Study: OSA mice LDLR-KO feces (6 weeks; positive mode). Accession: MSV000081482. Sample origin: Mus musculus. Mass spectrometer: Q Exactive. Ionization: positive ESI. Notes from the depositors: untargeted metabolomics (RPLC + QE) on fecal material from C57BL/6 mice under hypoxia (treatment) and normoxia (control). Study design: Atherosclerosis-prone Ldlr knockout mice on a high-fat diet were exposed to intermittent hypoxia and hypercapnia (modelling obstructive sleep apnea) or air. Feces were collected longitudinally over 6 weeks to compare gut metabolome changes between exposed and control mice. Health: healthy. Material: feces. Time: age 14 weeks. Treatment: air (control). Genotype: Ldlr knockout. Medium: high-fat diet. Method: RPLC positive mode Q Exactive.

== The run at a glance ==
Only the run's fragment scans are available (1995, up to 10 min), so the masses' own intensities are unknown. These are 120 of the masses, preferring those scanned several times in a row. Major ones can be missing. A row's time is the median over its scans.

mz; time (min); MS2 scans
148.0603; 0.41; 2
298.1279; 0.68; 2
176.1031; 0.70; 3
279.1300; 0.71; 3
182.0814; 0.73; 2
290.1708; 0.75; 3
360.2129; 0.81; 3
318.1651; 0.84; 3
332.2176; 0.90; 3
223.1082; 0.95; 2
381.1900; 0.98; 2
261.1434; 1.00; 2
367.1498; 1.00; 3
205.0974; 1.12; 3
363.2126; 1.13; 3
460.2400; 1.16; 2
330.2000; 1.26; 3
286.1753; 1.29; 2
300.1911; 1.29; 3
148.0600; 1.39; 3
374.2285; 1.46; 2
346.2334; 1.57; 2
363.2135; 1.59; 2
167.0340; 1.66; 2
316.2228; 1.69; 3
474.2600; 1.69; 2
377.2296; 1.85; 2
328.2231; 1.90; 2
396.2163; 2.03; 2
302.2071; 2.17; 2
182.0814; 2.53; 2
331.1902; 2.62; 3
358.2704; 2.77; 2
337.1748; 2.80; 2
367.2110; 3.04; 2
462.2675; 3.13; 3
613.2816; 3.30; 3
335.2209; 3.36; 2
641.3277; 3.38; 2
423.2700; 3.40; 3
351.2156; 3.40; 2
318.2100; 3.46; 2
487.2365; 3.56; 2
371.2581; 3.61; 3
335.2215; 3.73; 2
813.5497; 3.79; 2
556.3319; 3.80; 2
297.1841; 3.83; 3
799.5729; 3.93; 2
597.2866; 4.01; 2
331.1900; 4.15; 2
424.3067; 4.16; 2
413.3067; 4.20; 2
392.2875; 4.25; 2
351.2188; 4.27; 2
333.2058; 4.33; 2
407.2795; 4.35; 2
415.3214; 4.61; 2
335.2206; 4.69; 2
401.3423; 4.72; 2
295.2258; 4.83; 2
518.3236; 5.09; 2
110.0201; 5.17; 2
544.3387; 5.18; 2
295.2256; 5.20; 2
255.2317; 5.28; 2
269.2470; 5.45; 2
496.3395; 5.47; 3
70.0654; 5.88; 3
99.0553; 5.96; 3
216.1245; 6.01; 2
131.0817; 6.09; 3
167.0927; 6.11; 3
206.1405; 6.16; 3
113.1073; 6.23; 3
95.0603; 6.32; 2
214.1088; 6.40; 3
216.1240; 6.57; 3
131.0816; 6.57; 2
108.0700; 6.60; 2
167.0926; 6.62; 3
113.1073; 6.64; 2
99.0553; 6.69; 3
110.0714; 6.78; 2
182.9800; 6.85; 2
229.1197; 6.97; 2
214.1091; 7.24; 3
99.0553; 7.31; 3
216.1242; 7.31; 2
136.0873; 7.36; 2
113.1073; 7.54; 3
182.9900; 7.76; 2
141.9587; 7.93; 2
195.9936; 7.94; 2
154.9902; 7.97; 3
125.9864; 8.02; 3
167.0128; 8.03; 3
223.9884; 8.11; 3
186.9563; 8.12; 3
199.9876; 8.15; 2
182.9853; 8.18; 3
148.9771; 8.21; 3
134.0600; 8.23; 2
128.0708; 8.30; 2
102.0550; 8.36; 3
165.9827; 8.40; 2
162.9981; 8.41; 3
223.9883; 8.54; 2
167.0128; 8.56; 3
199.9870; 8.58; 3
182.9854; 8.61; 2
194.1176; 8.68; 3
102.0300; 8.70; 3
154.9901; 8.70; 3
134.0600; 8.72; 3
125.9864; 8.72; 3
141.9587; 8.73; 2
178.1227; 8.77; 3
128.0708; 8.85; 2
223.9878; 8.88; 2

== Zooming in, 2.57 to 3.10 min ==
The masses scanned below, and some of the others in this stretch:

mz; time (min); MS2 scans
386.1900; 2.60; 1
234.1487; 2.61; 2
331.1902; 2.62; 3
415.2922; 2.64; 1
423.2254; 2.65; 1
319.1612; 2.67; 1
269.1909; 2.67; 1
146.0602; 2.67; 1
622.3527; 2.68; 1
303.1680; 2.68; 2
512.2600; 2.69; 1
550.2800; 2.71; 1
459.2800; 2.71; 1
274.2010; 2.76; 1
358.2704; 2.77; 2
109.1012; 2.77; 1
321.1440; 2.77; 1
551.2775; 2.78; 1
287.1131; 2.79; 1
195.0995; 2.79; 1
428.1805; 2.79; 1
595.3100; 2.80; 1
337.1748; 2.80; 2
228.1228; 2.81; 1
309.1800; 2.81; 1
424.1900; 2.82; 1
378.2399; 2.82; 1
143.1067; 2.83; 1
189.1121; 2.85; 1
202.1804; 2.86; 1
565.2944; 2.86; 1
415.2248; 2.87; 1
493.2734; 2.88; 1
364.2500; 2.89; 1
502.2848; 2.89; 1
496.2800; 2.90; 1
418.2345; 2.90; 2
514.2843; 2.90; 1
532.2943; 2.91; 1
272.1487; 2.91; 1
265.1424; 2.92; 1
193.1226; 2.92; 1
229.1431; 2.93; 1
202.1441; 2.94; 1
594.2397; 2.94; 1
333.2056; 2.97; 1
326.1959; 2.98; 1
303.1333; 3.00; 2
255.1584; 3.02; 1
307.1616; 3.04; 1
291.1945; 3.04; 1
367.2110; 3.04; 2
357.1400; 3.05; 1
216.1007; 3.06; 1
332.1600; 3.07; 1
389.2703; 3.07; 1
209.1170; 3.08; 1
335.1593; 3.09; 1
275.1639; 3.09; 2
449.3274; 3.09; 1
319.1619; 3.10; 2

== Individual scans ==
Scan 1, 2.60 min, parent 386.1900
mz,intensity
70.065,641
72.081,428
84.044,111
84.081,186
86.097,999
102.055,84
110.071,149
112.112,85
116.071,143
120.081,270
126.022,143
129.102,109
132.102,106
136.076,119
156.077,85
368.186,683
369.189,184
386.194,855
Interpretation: Small ions: 120.081 C8H10N+, 116.071 C5H10NO2+, 112.112 C7H14N+, 102.055 C4H8NO2+, 86.097 C5H12N+, 84.081 C5H10N+, 84.044 C4H6NO+, 72.081 C4H10N+, 70.065 C4H8N+.

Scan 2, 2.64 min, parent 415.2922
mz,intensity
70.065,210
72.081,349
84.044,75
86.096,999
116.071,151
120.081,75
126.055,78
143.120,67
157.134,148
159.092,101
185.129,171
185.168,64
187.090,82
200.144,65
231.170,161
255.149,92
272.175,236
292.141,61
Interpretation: Ion C20H39N4O5+, likely [M+H]+ of C20H38N4O5; structure open. Class: Polypeptides.
Peaks: 231.170 C11H23N2O3+ | 200.144 C14H18N+ | 185.129 C9H17N2O2+ | 159.092 C10H11N2+ | 157.134 C8H17N2O+ | 126.055 C6H8NO2+ | 120.081 C8H10N+ | 116.071 C5H10NO2+ | 86.096 C5H12N+ | 84.044 C4H6NO+ | 72.081 C4H10N+ | 70.065 C4H8N+

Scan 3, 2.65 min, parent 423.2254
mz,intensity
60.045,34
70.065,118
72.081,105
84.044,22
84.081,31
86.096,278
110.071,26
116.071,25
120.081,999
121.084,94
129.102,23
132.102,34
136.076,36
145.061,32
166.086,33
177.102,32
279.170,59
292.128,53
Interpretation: Ion C20H31N4O6+, likely [M+H]+ of C20H30N4O6; structure open.
Peaks: 292.128 C14H18N3O4+ | 279.170 C15H23N2O3+ | 120.081 C8H10N+ | 86.096 C5H12N+ | 72.081 C4H10N+ | 70.065 C4H8N+

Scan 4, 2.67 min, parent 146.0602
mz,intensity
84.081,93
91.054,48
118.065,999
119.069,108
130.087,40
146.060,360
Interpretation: The ion is C9H8NO+.
Peaks: 146.060 C9H8NO+ (precursor) | 118.065 C8H8N+ loss of CO | 91.054 C7H7+ loss of C2HNO

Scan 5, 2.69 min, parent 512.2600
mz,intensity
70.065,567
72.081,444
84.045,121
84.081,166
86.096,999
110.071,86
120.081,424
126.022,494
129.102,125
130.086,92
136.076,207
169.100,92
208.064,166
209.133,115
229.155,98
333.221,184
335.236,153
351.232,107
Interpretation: Small ions: 120.081 C8H10N+, 86.096 C5H12N+, 84.081 C5H10N+, 84.045 C4H6NO+, 72.081 C4H10N+, 70.065 C4H8N+.

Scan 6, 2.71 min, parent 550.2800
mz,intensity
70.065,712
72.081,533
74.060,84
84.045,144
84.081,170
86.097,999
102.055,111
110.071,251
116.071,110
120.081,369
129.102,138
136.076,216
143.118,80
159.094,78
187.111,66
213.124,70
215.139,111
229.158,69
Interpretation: Small ions: 120.081 C8H10N+, 116.071 C5H10NO2+, 102.055 C4H8NO2+, 86.097 C5H12N+, 84.081 C5H10N+, 84.045 C4H6NO+, 74.060 C3H8NO+, 72.081 C4H10N+, 70.065 C4H8N+.

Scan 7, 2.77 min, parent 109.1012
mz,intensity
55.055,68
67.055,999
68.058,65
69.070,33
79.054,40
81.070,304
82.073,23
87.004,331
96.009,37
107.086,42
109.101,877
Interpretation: The ion is C8H13+.
Peaks: 109.101 C8H13+ (precursor) | 81.070 C6H9+ loss of C2H4 | 67.055 C5H7+ loss of C3H6 | 55.055 C4H7+ loss of C4H6

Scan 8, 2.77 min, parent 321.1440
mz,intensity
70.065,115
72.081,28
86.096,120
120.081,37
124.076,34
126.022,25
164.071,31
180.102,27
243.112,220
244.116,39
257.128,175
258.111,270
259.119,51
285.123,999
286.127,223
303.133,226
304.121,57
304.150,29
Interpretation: Ion C16H21N2O5+, likely [M+H]+ of C16H20N2O5; structure open.
Peaks: 303.133 C16H19N2O4+ loss of H2O | 285.123 C16H17N2O3+ loss of 2 H2O | 258.111 C15H16NO3+ loss of CH5NO2 | 257.128 C15H17N2O2+ loss of CH2O2 + H2O | 243.112 C14H15N2O2+ loss of C2H6O3 | 86.096 C5H12N+ | 70.065 C4H8N+

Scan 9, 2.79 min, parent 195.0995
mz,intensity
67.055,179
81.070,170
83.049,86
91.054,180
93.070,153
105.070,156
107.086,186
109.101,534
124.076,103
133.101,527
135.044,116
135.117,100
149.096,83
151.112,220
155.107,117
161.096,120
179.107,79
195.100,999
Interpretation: Small ions: 109.101 C8H13+, 81.070 C6H9+, 67.055 C5H7+.

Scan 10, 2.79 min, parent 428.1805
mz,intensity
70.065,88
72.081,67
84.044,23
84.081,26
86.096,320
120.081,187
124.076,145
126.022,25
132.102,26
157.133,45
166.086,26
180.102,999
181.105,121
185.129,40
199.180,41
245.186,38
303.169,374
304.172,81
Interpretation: Small ions: 120.081 C8H10N+, 86.096 C5H12N+, 72.081 C4H10N+, 70.065 C4H8N+. Ranked ion formulas (unconfirmed): C22H26N3O6+, score 0.44.

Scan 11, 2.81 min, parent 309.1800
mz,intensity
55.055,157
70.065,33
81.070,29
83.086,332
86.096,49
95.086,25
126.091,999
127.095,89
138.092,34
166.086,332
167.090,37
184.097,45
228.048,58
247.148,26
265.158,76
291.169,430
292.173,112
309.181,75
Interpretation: Formula only (level 4): ion C16H25N2O4+; adduct uncertain.
Peaks: 309.181 C16H25N2O4+ (precursor) | 291.169 C16H23N2O3+ loss of H2O | 184.097 C9H14NO3+ | 166.086 C9H12NO2+ | 126.091 C7H12NO+ | 86.096 C5H12N+ | 83.086 C6H11+ | 55.055 C4H7+

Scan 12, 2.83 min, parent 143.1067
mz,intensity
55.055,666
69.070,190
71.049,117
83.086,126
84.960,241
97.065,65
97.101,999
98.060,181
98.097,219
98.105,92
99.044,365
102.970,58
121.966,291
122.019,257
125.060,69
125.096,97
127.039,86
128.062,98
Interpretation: The ion is C8H15O2+. Class: Lactones.
Ranked candidates for C8H14O2 [M+H]+: CCCC1CCCC(=O)O1 25% | 4-ethyl-5-methyloxan-2-one, CCC1CC(=O)OCC1C 7% | Cyclohexylacetic acid, O=C(O)CC1CCCCC1 6% | other 62%
Peaks: 125.096 C8H13O+ loss of H2O | 99.044 C5H7O2+ loss of C3H8 | 97.101 C7H13+ loss of CH2O2 | 97.065 C6H9O+ loss of C2H6O | 83.086 C6H11+ loss of C2H4O2 | 71.049 C4H7O+ loss of C4H8O | 69.070 C5H9+ loss of C3H6O2 | 55.055 C4H7+ loss of C4H8O2

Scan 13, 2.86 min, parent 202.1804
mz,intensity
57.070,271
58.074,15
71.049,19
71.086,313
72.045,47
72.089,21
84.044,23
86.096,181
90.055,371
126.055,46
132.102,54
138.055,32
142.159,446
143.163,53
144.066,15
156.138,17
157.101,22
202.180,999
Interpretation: Ion C11H24NO2+, likely [M+H]+ of C11H23NO2; structure open. Class: Carboxylic acids and derivatives.
Peaks: 202.180 C11H24NO2+ (precursor) | 142.159 C9H20N+ loss of C2H4O2 | 132.102 C6H14NO2+ loss of C5H10 | 90.055 C3H8NO2+ | 86.096 C5H12N+ | 84.044 C4H6NO+ | 72.045 C3H6NO+ | 71.086 C5H11+ | 71.049 C4H7O+ | 57.070 C4H9+

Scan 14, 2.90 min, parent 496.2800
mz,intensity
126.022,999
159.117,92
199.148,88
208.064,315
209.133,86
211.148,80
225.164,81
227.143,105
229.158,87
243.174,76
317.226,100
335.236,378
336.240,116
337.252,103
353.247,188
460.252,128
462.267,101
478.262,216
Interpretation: Small ions: 159.117 C12H15+. Ranked ion formulas (unconfirmed): C28H38N3O5+, score 0.14.

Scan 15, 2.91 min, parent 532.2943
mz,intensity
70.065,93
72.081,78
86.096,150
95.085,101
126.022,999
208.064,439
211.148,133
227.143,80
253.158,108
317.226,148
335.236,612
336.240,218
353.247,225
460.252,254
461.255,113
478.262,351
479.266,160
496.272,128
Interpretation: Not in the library, but it fragments like a known compound (CC(CCC(=O)NCCS(=O)(=O)O)C1CCC2C3C(O)CC4CC(=O)CCC4(C)C3CC(O)C12C) offset by +18.0106 = +H2O. That gives C26H46NO8S+. The link is tentative.
Peaks: 496.272 C26H42NO6S+ loss of 2 H2O | 478.262 C26H40NO5S+ loss of 3 H2O | 460.252 C26H38NO4S+ | 353.247 C24H33O2+ | 335.236 C24H31O+ | 317.226 C24H29+ | 253.158 C18H21O+ | 227.143 C16H19O+ | 211.148 C16H19+ | 208.064 C7H14NO4S+ | 126.022 C2H8NO3S+

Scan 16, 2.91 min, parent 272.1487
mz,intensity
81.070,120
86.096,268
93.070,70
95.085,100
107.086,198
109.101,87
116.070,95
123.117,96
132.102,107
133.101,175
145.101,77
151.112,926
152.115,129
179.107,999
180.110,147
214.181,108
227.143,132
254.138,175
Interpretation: Ion C13H22NO5+, likely [M+H]+ of C13H21NO5; structure open. Class: Carboxylic acids and derivatives.
Peaks: 254.138 C13H20NO4+ loss of H2O | 179.107 C11H15O2+ loss of C2H7NO3 | 151.112 C10H15O+ | 145.101 C11H13+ | 133.101 C10H13+ | 132.102 C6H14NO2+ | 123.117 C9H15+ | 116.070 C5H10NO2+ | 109.101 C8H13+ | 107.086 C8H11+ | 95.085 C7H11+ | 93.070 C7H9+ | 86.096 C5H12N+ | 81.070 C6H9+

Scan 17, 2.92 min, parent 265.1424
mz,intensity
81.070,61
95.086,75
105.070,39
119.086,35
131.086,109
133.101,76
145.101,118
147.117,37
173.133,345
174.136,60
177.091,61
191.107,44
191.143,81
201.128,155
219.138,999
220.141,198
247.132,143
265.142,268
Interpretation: Ion C15H21O4+, likely [M+H]+ of C15H20O4; structure open.
Ranked candidates for C15H20O4 [M+H]+: C=C1C(=O)OCC1CC=C(C)CC1CC(C)C(=O)O1 22% | coriolopsin B, CC1(C)CC2=C(C(=O)O)C3CCC(C)(OC3=O)C2C1 3% | other 75%
Peaks: 265.142 C15H21O4+ (precursor) | 247.132 C15H19O3+ loss of H2O | 219.138 C14H19O2+ loss of CH2O2 | 201.128 C14H17O+ loss of CH2O2 + H2O | 191.143 C13H19O+ loss of C2H2O3 | 191.107 C12H15O2+ loss of C3H6O2 | 177.091 C11H13O2+ loss of C4H8O2 | 173.133 C13H17+ loss of C2H4O4 | 145.101 C11H13+ | 133.101 C10H13+ | 131.086 C10H11+ | 95.086 C7H11+ | 81.070 C6H9+

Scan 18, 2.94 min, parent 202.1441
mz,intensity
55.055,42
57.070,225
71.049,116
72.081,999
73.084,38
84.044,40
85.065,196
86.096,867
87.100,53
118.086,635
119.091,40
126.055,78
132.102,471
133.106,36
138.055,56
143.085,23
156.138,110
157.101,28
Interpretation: Ion C10H20NO3+, likely [M+H]+ of C10H19NO3; structure open. Class: Carboxylic acids and derivatives.
Peaks: 156.138 C9H18NO+ loss of CH2O2 | 132.102 C6H14NO2+ loss of C4H6O | 118.086 C5H12NO2+ loss of C5H8O | 86.096 C5H12N+ | 85.065 C5H9O+ | 84.044 C4H6NO+ | 72.081 C4H10N+ | 71.049 C4H7O+ | 57.070 C4H9+ | 55.055 C4H7+

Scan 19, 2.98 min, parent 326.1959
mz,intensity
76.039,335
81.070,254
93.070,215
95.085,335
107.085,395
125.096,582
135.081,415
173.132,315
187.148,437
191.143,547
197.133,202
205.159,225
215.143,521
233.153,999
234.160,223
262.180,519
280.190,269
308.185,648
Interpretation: The ion is C17H28NO5+.
Peaks: 308.185 C17H26NO4+ loss of H2O | 280.190 C16H26NO3+ loss of CH2O2 | 262.180 C16H24NO2+ loss of CH2O2 + H2O | 234.160 C15H22O2+• | 233.153 C15H21O2+ loss of C2H7NO3 | 215.143 C15H19O+ | 205.159 C14H21O+ | 197.133 C15H17+ | 191.143 C13H19O+ | 187.148 C14H19+ | 173.132 C13H17+ | 135.081 C9H11O+ | 125.096 C8H13O+ | 107.085 C8H11+ | 95.085 C7H11+ | 93.070 C7H9+ | 81.070 C6H9+ | 76.039 C2H6NO2+

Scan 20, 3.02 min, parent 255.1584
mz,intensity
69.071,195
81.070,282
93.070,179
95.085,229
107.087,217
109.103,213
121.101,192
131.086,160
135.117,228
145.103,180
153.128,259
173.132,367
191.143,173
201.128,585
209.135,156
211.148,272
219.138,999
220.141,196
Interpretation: Tentatively the lipid FA 14:3;O2 (C14H22O4, [M+H]+).
Peaks: 219.138 C14H19O2+ loss of 2 H2O | 201.128 C14H17O+ loss of 3 H2O | 191.143 C13H19O+ loss of CH2O2 + H2O | 173.132 C13H17+ | 153.128 C10H17O+ | 135.117 C10H15+ | 131.086 C10H11+ | 121.101 C9H13+ | 107.087 C8H11+ | 95.085 C7H11+ | 93.070 C7H9+ | 81.070 C6H9+ | 69.071 C5H9+

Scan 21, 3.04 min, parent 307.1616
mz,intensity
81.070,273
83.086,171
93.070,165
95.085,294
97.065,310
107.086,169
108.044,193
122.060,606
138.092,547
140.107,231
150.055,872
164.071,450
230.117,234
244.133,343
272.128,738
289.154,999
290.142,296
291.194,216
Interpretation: Small ions: 107.086 C8H11+, 95.085 C7H11+, 93.070 C7H9+, 83.086 C6H11+, 81.070 C6H9+.

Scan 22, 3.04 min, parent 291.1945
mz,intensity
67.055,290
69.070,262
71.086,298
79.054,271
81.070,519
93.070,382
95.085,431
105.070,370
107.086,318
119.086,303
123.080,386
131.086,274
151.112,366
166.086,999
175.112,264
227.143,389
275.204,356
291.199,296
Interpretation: Small ions: 131.086 C10H11+, 119.086 C9H11+, 107.086 C8H11+, 105.070 C8H9+, 95.085 C7H11+, 93.070 C7H9+, 81.070 C6H9+, 79.054 C6H7+, 71.086 C5H11+, 69.070 C5H9+, 67.055 C5H7+.

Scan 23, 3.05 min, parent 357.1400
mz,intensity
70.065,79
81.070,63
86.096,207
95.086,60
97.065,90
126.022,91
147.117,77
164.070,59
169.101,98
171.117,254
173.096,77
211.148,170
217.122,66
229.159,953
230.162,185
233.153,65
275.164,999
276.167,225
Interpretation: Tentative composition C17H22N2NaO5+. Another ion of the same compound would help confirm this.
Peaks: 233.153 C15H21O2+ | 229.159 C16H21O+ | 217.122 C14H17O2+ | 211.148 C16H19+ | 173.096 C12H13O+ | 171.117 C13H15+ | 169.101 C13H13+ | 164.070 C9H10NO2+ | 147.117 C11H15+ | 97.065 C6H9O+ | 95.086 C7H11+ | 86.096 C5H12N+ | 81.070 C6H9+ | 70.065 C4H8N+

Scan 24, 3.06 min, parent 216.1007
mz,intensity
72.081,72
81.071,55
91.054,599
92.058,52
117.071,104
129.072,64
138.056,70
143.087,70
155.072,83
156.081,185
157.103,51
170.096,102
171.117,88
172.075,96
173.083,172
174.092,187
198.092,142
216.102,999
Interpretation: The ion is C13H14NO2+.
Peaks: 216.102 C13H14NO2+ (precursor) | 198.092 C13H12NO+ loss of H2O | 174.092 C11H12NO+ loss of C2H2O | 173.083 C11H11NO+• | 172.075 C11H10NO+ loss of C2H4O | 170.096 C12H12N+ loss of CH2O2 | 156.081 C11H10N+ loss of C2H4O2 | 155.072 C11H9N+• | 138.056 C7H8NO2+ loss of C6H6 | 91.054 C7H7+ | 81.071 C6H9+

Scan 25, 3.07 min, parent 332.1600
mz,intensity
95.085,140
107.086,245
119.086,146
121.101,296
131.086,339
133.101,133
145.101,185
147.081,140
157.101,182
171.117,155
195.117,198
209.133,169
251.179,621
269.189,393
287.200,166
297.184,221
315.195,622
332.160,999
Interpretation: Ion C17H22N3O4+, likely [M+H]+ of C17H21N3O4; structure open. This scan alone may not settle the call.
Ranked candidates for C17H18N2O4 [M+NH4]+: DMCM, CCc1c(C(=O)OC)ncc2[nH]c3cc(OC)c(OC)cc3c12 15% | other 85%
Peaks: 332.160 C17H22N3O4+ (precursor) | 209.133 C16H17+ | 195.117 C15H15+ | 171.117 C13H15+ | 157.101 C12H13+ | 147.081 C10H11O+ | 145.101 C11H13+ | 133.101 C10H13+ | 131.086 C10H11+ | 121.101 C9H13+ | 119.086 C9H11+ | 107.086 C8H11+ | 95.085 C7H11+

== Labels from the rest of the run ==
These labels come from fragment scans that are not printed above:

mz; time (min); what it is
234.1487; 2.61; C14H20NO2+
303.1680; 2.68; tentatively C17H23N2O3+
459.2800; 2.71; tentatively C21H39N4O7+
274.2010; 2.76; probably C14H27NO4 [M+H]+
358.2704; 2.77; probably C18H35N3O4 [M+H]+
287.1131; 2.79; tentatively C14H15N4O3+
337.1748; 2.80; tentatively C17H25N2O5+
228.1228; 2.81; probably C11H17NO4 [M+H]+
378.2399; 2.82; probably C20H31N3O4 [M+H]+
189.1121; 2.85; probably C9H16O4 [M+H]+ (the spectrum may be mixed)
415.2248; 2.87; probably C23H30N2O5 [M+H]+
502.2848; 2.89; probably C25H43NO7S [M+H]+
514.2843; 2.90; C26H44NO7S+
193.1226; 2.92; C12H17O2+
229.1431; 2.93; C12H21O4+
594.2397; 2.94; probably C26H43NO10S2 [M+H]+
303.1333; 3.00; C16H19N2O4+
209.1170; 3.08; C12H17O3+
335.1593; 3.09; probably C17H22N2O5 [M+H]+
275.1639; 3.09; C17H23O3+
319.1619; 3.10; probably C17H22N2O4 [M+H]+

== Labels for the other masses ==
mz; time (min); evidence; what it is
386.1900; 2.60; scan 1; unknown
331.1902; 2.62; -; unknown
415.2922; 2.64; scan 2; probably C20H38N4O5 [M+H]+
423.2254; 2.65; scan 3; probably C20H30N4O6 [M+H]+
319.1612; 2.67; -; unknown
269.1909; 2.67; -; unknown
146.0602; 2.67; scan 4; C9H8NO+
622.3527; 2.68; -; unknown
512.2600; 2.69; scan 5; unknown
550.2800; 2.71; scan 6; unknown
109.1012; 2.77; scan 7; C8H13+
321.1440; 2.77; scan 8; probably C16H20N2O5 [M+H]+
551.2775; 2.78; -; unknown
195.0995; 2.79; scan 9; unknown
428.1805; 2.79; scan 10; unknown
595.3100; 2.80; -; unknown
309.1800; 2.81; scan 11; C16H25N2O4+
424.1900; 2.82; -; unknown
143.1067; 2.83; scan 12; C8H15O2+
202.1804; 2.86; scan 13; probably C11H23NO2 [M+H]+
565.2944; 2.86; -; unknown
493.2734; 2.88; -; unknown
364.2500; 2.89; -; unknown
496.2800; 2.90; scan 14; unknown
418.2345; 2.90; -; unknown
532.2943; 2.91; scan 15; C26H46NO8S+
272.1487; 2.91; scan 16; probably C13H21NO5 [M+H]+
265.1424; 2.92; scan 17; probably C15H20O4 [M+H]+
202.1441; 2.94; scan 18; probably C10H19NO3 [M+H]+
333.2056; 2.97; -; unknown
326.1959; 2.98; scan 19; C17H28NO5+
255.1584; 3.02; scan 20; tentatively FA 14:3;O2, C14H22O4 [M+H]+
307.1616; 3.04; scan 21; unknown
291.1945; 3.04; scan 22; unknown
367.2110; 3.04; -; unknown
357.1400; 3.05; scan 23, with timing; probably [M+Na]+ of the molecule that gives 335.1593 (C17H22N2O5)
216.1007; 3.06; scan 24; C13H14NO2+
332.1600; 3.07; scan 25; probably C17H21N3O4 [M+H]+
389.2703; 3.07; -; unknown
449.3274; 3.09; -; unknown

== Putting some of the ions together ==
- At 3.09 min, 2 masses probably come from one molecule, C17H22N2O5: 335.1593 [M+H]+ and 357.1400 [M+Na]+.